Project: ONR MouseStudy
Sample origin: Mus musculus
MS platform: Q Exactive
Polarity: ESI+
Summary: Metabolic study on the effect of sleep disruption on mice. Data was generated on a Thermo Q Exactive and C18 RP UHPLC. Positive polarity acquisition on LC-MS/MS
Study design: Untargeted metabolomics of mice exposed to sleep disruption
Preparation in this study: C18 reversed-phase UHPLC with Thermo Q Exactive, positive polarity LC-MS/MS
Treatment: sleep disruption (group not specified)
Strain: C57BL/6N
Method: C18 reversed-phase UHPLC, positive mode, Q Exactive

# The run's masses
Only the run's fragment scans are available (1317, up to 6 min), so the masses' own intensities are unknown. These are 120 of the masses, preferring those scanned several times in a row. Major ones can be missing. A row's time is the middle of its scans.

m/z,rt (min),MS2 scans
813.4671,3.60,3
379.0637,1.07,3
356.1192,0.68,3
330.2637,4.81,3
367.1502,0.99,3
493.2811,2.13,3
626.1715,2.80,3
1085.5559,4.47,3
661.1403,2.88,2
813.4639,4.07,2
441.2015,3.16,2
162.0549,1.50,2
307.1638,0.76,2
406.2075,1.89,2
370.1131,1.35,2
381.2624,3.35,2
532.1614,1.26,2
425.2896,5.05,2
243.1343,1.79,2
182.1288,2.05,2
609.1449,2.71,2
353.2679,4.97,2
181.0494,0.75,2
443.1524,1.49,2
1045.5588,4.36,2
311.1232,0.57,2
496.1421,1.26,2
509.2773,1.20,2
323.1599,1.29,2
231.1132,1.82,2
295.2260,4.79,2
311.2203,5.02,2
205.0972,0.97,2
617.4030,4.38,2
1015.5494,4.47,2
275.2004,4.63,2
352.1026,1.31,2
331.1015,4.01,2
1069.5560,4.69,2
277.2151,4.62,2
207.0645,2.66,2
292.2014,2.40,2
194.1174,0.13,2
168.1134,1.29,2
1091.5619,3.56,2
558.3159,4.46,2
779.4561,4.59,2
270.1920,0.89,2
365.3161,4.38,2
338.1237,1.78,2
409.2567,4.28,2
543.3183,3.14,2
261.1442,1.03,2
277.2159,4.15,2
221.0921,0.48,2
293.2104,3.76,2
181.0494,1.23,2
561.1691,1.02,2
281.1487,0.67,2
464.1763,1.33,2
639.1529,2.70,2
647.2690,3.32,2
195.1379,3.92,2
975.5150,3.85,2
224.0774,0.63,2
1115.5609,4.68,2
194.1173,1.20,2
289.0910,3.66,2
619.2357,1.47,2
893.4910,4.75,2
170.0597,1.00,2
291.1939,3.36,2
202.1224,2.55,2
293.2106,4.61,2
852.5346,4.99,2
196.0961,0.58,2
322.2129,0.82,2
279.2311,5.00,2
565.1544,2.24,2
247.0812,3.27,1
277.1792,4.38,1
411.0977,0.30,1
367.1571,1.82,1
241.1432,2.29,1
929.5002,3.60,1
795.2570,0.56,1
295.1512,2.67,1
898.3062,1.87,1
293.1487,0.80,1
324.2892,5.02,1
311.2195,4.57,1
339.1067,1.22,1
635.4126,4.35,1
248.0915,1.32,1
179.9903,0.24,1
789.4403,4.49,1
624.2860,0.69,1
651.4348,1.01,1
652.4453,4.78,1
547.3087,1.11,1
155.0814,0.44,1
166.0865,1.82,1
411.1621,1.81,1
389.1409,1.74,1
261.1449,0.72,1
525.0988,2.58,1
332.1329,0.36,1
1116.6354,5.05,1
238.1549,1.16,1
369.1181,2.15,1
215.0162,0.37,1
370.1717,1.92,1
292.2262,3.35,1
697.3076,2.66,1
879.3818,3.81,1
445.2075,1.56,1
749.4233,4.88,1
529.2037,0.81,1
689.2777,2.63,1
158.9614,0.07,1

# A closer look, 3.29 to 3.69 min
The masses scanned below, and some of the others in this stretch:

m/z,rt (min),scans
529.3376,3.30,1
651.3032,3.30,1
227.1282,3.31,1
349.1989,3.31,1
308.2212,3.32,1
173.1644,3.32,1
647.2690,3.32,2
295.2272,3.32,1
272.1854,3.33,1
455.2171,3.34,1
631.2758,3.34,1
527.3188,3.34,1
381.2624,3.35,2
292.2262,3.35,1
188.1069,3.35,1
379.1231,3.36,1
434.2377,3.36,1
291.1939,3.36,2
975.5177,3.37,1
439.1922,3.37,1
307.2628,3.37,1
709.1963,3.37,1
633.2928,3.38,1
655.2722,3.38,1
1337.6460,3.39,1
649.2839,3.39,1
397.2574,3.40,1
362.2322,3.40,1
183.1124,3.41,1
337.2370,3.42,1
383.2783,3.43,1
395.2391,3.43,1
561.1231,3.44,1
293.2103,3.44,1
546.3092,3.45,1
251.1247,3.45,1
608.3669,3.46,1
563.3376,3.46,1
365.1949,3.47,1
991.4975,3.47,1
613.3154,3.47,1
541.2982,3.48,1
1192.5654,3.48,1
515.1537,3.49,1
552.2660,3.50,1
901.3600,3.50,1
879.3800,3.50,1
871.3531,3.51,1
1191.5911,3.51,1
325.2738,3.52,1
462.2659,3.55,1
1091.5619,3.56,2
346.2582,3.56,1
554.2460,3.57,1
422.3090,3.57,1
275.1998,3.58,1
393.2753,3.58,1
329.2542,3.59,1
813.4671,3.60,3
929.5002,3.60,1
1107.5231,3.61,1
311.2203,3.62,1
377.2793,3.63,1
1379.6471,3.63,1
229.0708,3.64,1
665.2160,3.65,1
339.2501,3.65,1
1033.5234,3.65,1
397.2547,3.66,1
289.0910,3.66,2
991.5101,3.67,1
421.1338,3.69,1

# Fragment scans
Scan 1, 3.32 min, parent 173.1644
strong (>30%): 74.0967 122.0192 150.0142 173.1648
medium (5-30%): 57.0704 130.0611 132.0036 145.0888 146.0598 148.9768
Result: Tentative composition C9H21N2O+.

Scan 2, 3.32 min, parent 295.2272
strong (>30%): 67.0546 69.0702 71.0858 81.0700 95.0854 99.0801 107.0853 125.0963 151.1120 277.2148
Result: Lipid FA 18:3;O (C18H30O3, [M+H]+), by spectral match. The places of the oxygens and of any double bond are not determined.
Peak assignments: 67.0546: C5H7+; 69.0702: C5H9+; 71.0858: C5H11+; 81.0700: C6H9+; 95.0854: C7H11+; 99.0801: C6H11O+; 107.0853: C8H11+; 125.0963: C8H13O+; 151.1120: C10H15O+; 277.2148: C18H29O2+

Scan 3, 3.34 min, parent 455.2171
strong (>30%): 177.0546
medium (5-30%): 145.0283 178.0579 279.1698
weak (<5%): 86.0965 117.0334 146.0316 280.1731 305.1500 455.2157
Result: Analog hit: Diferuloyl putrescine | COc1cc(C=CC(=O)NCCCCNC(=O)C=Cc2ccc(O)c(OC)c2)ccc1O | [M+H]+ | delta +14.0157 | +CH2. Likely C25H30N2O6, observed as [M+H]+. Suggests one more CH2 (methylated form or homolog). The scaffold is a hypothesis.
Peak assignments: 117.0334: C8H5O+; 145.0283: C9H5O2+; 177.0546: C10H9O3+; 279.1698: C15H23N2O3+; 305.1500: C16H21N2O4+; 455.2157: precursor

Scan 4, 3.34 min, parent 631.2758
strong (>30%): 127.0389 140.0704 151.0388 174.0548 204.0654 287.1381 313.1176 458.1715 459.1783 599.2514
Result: [M+H]+ of C34H38N4O8; a weak lead is C=CC1=C(C)C(=Cc2[nH]c(C3c4[nH]c(CC5NC(=O)C(C)=C5CCO)c(C)c4C(=O)C3C(=O)OC)c(CCC(=O)O)c2C)NC1=O or something close to it.
Candidates for C34H38N4O8 [M+H]+, with the chance of each: C=CC1=C(C)C(=Cc2[nH]c(C3c4[nH]c(CC5NC(=O)C(C)=C5CCO)c(C)c4C(=O)C3C(=O)OC)c(CCC(=O)O)c2C)NC1=O (0.38); C=CC1=C(C)C(c2[nH]c(C3c4[nH]c(Cc5[nH]c(C=O)c(C)c5CCO)c(C)c4C(=O)C3C(=O)OC)c(CCC(=O)O)c2C)NC1=O (0.03); something else (0.59)
Peak assignments: 127.0389: C6H7O3+; 140.0704: C7H10NO2+; 151.0388: C8H7O3+; 174.0548: C10H8NO2+; 204.0654: C11H10NO3+; 287.1381: C16H19N2O3+; 313.1176: C17H17N2O4+; 458.1715: C26H24N3O5+; 599.2514: C33H35N4O7+

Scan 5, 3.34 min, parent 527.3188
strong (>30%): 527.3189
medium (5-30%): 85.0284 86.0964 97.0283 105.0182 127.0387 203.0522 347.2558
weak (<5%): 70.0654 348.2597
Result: Losses from the precursor: C6H12O6 to 347.2558. By mass alone: 105.0182 C3H5O4+, 86.0964 C5H12N+, 85.0284 C4H5O2+, 70.0654 C4H8N+.

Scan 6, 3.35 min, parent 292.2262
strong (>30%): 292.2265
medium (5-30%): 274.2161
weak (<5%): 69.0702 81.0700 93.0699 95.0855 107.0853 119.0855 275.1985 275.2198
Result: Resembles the [M+H-2H2O]+ spectrum of FA 18:2;O3 (m/z 293.2111); the precursor differs by +HN -O. That gives C18H30NO2+. Suggests O replaced by NH (such as acid to amide). Treat the relationship as a lead only.
Peak assignments: 69.0702: C5H9+; 81.0700: C6H9+; 93.0699: C7H9+; 95.0855: C7H11+; 107.0853: C8H11+; 119.0855: C9H11+; 274.2161: C18H28NO+; 292.2265: precursor

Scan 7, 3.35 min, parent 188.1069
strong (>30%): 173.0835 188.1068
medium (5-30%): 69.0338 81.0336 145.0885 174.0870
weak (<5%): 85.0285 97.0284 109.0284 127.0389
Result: Ion formula C12H14NO+; adduct and structure open.
Peak assignments: 69.0338: C4H5O+; 81.0336: C5H5O+; 145.0885: C10H11N+•; 173.0835: C11H11NO+•; 188.1068: precursor

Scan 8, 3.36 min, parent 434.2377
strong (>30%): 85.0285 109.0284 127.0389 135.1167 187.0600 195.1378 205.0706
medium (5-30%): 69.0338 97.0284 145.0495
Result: Likely formula C20H32O9 ([M+NH4]+, ion C20H36NO9+).
Peak assignments: 69.0338: C4H5O+; 85.0285: C4H5O2+; 97.0284: C5H5O2+; 109.0284: C6H5O2+; 127.0389: C6H7O3+; 135.1167: C10H15+; 145.0495: C6H9O4+; 187.0600: C8H11O5+; 195.1378: C12H19O2+; 205.0706: C8H13O6+

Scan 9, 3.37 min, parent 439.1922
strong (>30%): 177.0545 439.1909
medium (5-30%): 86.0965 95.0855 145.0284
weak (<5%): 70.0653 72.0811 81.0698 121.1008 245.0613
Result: Comes out with scan 8, and together they fit one molecule, C20H32O9, as [M+NH4]+ there and [M+Na]+ here. From this scan alone: By mass alone: 121.1008 C9H13+, 95.0855 C7H11+, 86.0965 C5H12N+, 81.0698 C6H9+, 72.0811 C4H10N+, 70.0653 C4H8N+.

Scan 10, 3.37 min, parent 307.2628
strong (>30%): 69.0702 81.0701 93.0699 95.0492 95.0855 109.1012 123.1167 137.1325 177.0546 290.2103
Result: Ion formula C20H35O2+; adduct and structure open.
Candidates for C20H34O2 [M+H]+, with the chance of each: C=CC(C)(CCC=C(C)C)OC(O)C=C(C)CCC=C(C)C (0.07); CC(C)=CCCC(C)=CCOCC(C)=CCCC(C)=CCO (0.04); something else (0.89)
Peak assignments: 69.0702: C5H9+; 81.0701: C6H9+; 93.0699: C7H9+; 95.0492: C6H7O+; 95.0855: C7H11+; 109.1012: C8H13+; 123.1167: C9H15+; 137.1325: C10H17+

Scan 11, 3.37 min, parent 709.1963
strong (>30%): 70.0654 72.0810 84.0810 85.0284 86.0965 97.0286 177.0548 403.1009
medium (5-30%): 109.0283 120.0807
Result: By mass alone: 120.0807 C8H10N+, 97.0286 C5H5O2+, 86.0965 C5H12N+, 85.0284 C4H5O2+, 84.0810 C5H10N+, 72.0810 C4H10N+, 70.0654 C4H8N+.

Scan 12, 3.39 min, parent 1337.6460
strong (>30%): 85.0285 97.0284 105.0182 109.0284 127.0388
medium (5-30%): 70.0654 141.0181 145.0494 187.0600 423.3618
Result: By mass alone: 105.0182 C3H5O4+, 85.0285 C4H5O2+, 70.0654 C4H8N+.

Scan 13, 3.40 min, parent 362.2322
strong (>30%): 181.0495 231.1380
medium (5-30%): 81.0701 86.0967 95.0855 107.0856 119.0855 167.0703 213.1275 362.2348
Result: Tentative composition C21H32NO4+.
Peak assignments: 81.0701: C6H9+; 86.0967: C5H12N+; 95.0855: C7H11+; 107.0856: C8H11+; 119.0855: C9H11+; 167.0703: C9H11O3+; 181.0495: C9H9O4+; 213.1275: C15H17O+; 231.1380: C15H19O2+; 362.2348: precursor

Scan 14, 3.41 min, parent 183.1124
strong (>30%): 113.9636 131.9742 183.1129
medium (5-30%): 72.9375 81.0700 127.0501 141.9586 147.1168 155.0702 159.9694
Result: Tentative composition C9H15N2O2+. This spectrum alone may not be enough to confirm it. Some main peaks are unassigned, so the spectrum may be mixed.

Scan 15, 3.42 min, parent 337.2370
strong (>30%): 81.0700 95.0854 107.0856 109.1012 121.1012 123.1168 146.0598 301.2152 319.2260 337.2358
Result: Precursor ion composition C20H33O4+; no structure assigned.
Peak assignments: 81.0700: C6H9+; 95.0854: C7H11+; 107.0856: C8H11+; 109.1012: C8H13+; 121.1012: C9H13+; 123.1168: C9H15+; 301.2152: C20H29O2+; 319.2260: C20H31O3+; 337.2358: precursor

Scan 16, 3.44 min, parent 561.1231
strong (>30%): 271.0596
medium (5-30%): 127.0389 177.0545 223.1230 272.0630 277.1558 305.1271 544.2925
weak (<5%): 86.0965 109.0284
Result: Likely formula C26H24O14 ([M+H]+, ion C26H25O14+).
Candidates for C26H24O14 [M+H]+, with the chance of each: CC(=O)OC1C(Oc2cc(O)c3c(=O)c(-c4ccc(O)cc4)coc3c2)OC(COC(=O)CC(=O)O)C(O)C1O (in silico) (0.06); CC(=O)OC1C(O)C(COC(=O)CC(=O)O)OC(Oc2cc(O)c3c(=O)c(-c4ccc(O)cc4)coc3c2)C1O (in silico) (0.06); something else (0.88)
Peak assignments: 127.0389: C6H7O3+; 177.0545: C10H9O3+; 271.0596: C15H11O5+

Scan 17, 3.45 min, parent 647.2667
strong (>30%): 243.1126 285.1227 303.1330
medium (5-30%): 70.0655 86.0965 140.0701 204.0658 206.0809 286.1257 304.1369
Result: By mass alone: 86.0965 C5H12N+, 70.0655 C4H8N+.

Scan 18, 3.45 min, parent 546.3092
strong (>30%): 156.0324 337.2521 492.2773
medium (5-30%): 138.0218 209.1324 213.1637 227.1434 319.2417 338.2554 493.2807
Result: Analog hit: Cys-CA | CC(CCC(=O)NC(CS)C(=O)O)C1CCC2C3C(O)CC4CC(O)CCC4(C)C3CC(O)C12C | [M+H]+ | delta +34.0055 | +H2O2. Ion C27H48NO8S+, neutral C27H47NO8S. Most simply two hydroxyls across a double bond, position undetermined. The scaffold is a hypothesis.
Peak assignments: 156.0324: C3H10NO4S+; 209.1324: C16H17+; 213.1637: C16H21+; 227.1434: C16H19O+; 319.2417: C24H31+; 337.2521: C24H33O+; 492.2773: C27H42NO5S+

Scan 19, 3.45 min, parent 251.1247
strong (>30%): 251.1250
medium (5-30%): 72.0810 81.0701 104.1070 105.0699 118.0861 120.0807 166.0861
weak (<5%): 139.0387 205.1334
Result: By mass alone: 120.0807 C8H10N+, 118.0861 C5H12NO2+, 104.1070 C5H14NO+, 81.0701 C6H9+, 72.0810 C4H10N+.

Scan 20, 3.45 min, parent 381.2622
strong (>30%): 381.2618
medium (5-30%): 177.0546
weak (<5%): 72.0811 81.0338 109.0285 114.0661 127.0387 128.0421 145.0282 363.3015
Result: By mass alone: 81.0338 C5H5O+, 72.0811 C4H10N+.

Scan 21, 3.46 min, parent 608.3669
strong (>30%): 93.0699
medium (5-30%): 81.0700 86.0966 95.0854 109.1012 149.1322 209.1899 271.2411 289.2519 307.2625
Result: Likely formula C29H50O12 ([M+NH4]+, ion C29H54NO12+).
Peak assignments: 81.0700: C6H9+; 93.0699: C7H9+; 95.0854: C7H11+; 109.1012: C8H13+; 149.1322: C11H17+; 209.1899: C14H25O+; 271.2411: C20H31+; 289.2519: C20H33O+; 307.2625: C20H35O2+

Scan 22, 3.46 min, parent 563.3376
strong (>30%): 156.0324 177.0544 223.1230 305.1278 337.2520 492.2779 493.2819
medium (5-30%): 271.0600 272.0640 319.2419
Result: Appears at about the same time as scan 18, and together they fit one molecule, C27H47NO8S, as [M+H]+ there and [M+NH4]+ here. From this scan alone: Unknown.

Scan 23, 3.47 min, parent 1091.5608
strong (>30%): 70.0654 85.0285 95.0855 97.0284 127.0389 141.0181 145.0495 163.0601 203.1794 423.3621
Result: By mass alone: 95.0855 C7H11+, 85.0285 C4H5O2+, 70.0654 C4H8N+.

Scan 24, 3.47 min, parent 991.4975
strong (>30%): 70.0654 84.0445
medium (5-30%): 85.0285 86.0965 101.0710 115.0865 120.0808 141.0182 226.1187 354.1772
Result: Tentative composition C47H67N12O12+.
Peak assignments: 70.0654: C4H8N+; 84.0445: C4H6NO+; 85.0285: C4H5O2+; 86.0965: C5H12N+; 101.0710: C4H9N2O+; 115.0865: C5H11N2O+; 120.0808: C8H10N+; 141.0182: C6H5O4+; 226.1187: C10H16N3O3+

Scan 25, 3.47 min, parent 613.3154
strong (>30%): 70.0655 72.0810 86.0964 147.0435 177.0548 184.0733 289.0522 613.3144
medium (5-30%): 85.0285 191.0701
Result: By mass alone: 86.0964 C5H12N+, 85.0285 C4H5O2+, 72.0810 C4H10N+, 70.0655 C4H8N+.

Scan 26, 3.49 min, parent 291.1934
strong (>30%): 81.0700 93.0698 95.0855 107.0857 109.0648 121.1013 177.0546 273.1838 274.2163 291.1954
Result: Ion formula C18H27O3+; adduct and structure open.
Peak assignments: 81.0700: C6H9+; 93.0698: C7H9+; 95.0855: C7H11+; 107.0857: C8H11+; 109.0648: C7H9O+; 121.1013: C9H13+; 177.0546: C10H9O3+; 273.1838: C18H25O2+; 291.1954: precursor

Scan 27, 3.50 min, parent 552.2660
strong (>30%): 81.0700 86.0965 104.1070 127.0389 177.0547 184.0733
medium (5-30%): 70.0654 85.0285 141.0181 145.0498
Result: By mass alone: 104.1070 C5H14NO+, 86.0965 C5H12N+, 85.0285 C4H5O2+, 81.0700 C6H9+, 70.0654 C4H8N+.

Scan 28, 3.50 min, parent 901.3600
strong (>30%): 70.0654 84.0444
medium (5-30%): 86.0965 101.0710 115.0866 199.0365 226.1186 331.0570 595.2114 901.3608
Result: By mass alone: 115.0866 C5H11N2O+, 101.0710 C4H9N2O+, 86.0965 C5H12N+, 84.0444 C4H6NO+, 70.0654 C4H8N+.

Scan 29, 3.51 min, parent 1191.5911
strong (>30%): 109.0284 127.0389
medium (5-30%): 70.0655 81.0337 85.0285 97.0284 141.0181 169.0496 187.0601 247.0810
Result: By mass alone: 85.0285 C4H5O2+, 70.0655 C4H8N+.

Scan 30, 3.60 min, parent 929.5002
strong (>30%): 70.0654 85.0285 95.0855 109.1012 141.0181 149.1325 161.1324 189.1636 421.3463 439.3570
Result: By mass alone: 161.1324 C12H17+, 149.1325 C11H17+, 109.1012 C8H13+, 95.0855 C7H11+, 85.0285 C4H5O2+, 70.0654 C4H8N+.

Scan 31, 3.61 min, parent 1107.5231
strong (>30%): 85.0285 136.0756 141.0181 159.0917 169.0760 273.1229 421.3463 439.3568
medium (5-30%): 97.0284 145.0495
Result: By mass alone: 159.0917 C10H11N2+, 85.0285 C4H5O2+.

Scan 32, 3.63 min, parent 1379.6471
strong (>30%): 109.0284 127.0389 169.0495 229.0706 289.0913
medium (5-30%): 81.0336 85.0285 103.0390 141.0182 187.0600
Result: By mass alone: 103.0390 C4H7O3+, 85.0285 C4H5O2+.

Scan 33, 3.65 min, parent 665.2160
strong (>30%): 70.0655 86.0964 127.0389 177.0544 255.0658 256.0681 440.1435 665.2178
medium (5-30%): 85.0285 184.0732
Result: By mass alone: 86.0964 C5H12N+, 85.0285 C4H5O2+, 70.0655 C4H8N+.

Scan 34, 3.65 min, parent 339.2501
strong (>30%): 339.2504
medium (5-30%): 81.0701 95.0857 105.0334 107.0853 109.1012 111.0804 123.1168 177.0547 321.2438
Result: By mass alone: 123.1168 C9H15+, 109.1012 C8H13+, 107.0853 C8H11+, 95.0857 C7H11+, 81.0701 C6H9+.

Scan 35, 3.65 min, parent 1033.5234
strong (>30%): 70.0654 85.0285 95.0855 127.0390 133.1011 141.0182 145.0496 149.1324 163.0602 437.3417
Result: By mass alone: 149.1324 C11H17+, 133.1011 C10H13+, 95.0855 C7H11+, 85.0285 C4H5O2+, 70.0654 C4H8N+.

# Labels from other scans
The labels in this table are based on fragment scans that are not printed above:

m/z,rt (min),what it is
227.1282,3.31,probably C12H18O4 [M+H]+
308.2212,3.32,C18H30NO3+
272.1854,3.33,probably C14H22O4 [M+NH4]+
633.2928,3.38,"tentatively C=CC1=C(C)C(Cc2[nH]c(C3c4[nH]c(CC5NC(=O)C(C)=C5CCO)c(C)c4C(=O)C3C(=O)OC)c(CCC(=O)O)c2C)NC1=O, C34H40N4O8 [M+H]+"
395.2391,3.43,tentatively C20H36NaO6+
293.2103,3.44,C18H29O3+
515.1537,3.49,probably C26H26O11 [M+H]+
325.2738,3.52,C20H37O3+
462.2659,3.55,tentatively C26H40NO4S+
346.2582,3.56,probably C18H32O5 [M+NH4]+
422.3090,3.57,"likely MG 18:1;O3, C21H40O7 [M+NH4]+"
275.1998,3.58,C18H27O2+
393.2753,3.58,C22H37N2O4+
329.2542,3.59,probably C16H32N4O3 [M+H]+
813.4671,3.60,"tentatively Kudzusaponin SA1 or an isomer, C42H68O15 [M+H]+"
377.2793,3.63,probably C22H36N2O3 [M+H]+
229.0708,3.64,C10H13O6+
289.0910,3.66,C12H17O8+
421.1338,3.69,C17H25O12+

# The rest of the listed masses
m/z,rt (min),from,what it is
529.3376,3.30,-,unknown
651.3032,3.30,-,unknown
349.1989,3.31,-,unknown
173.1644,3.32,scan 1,tentatively C9H21N2O+
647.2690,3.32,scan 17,unknown
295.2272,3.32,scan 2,"putatively FA 18:3;O, C18H30O3 [M+H]+"
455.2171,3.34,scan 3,probably C25H30N2O6 [M+H]+
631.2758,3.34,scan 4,"tentatively C=CC1=C(C)C(=Cc2[nH]c(C3c4[nH]c(CC5NC(=O)C(C)=C5CCO)c(C)c4C(=O)C3C(=O)OC)c(CCC(=O)O)c2C)NC1=O or an isomer, C34H38N4O8 [M+H]+"
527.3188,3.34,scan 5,unknown
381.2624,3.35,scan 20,unknown
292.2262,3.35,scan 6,C18H30NO2+
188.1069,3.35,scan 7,C12H14NO+
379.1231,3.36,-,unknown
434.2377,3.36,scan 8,probably C20H32O9 [M+NH4]+
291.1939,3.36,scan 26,C18H27O3+
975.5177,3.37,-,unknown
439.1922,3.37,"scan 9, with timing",probably [M+Na]+ of the molecule that gives 434.2377 (C20H32O9)
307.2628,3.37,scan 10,C20H35O2+
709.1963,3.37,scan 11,unknown
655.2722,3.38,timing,probably [M+Na]+ of the molecule that gives 633.2928 (C34H40N4O8)
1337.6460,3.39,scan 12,unknown
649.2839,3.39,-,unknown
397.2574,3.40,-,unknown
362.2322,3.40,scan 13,tentatively C21H32NO4+
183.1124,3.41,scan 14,tentatively C9H15N2O2+ (the spectrum may be mixed)
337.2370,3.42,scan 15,C20H33O4+
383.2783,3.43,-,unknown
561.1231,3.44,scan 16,probably C26H24O14 [M+H]+
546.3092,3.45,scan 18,probably C27H47NO8S [M+H]+
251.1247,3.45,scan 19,unknown
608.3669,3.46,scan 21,probably C29H50O12 [M+NH4]+
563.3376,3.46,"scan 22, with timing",probably [M+NH4]+ of the molecule that gives 546.3092 (C27H47NO8S)
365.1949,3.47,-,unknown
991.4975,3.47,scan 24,tentatively C47H67N12O12+
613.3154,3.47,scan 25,unknown
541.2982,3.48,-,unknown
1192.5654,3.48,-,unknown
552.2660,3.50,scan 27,unknown
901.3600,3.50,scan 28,unknown
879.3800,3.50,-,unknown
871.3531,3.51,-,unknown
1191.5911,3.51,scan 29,unknown
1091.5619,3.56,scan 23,unknown
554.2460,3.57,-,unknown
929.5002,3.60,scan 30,unknown
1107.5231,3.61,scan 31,unknown
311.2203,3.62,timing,probably [M+H-H2O]+ of the molecule that gives 346.2582 (C18H32O5)
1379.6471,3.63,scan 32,unknown
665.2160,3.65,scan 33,unknown
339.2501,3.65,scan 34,unknown
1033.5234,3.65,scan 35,unknown
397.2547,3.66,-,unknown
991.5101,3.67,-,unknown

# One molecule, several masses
- At 3.36 min, 2 masses probably come from one molecule, C20H32O9: 434.2377 [M+NH4]+ and 439.1922 [M+Na]+.
- At 3.38 min, 2 masses probably come from one molecule, tentatively C=CC1=C(C)C(Cc2[nH]c(C3c4[nH]c(CC5NC(=O)C(C)=C5CCO)c(C)c4C(=O)C3C(=O)OC)c(CCC(=O)O)c2C)NC1=O (C34H40N4O8): 633.2928 [M+H]+ and 655.2722 [M+Na]+.
- At 3.45 min, 2 masses probably come from one molecule, C27H47NO8S: 546.3092 [M+H]+ and 563.3376 [M+NH4]+.
- At 3.56 min, 2 masses probably come from one molecule, C18H32O5: 346.2582 [M+NH4]+ and 311.2203 [M+H-H2O]+.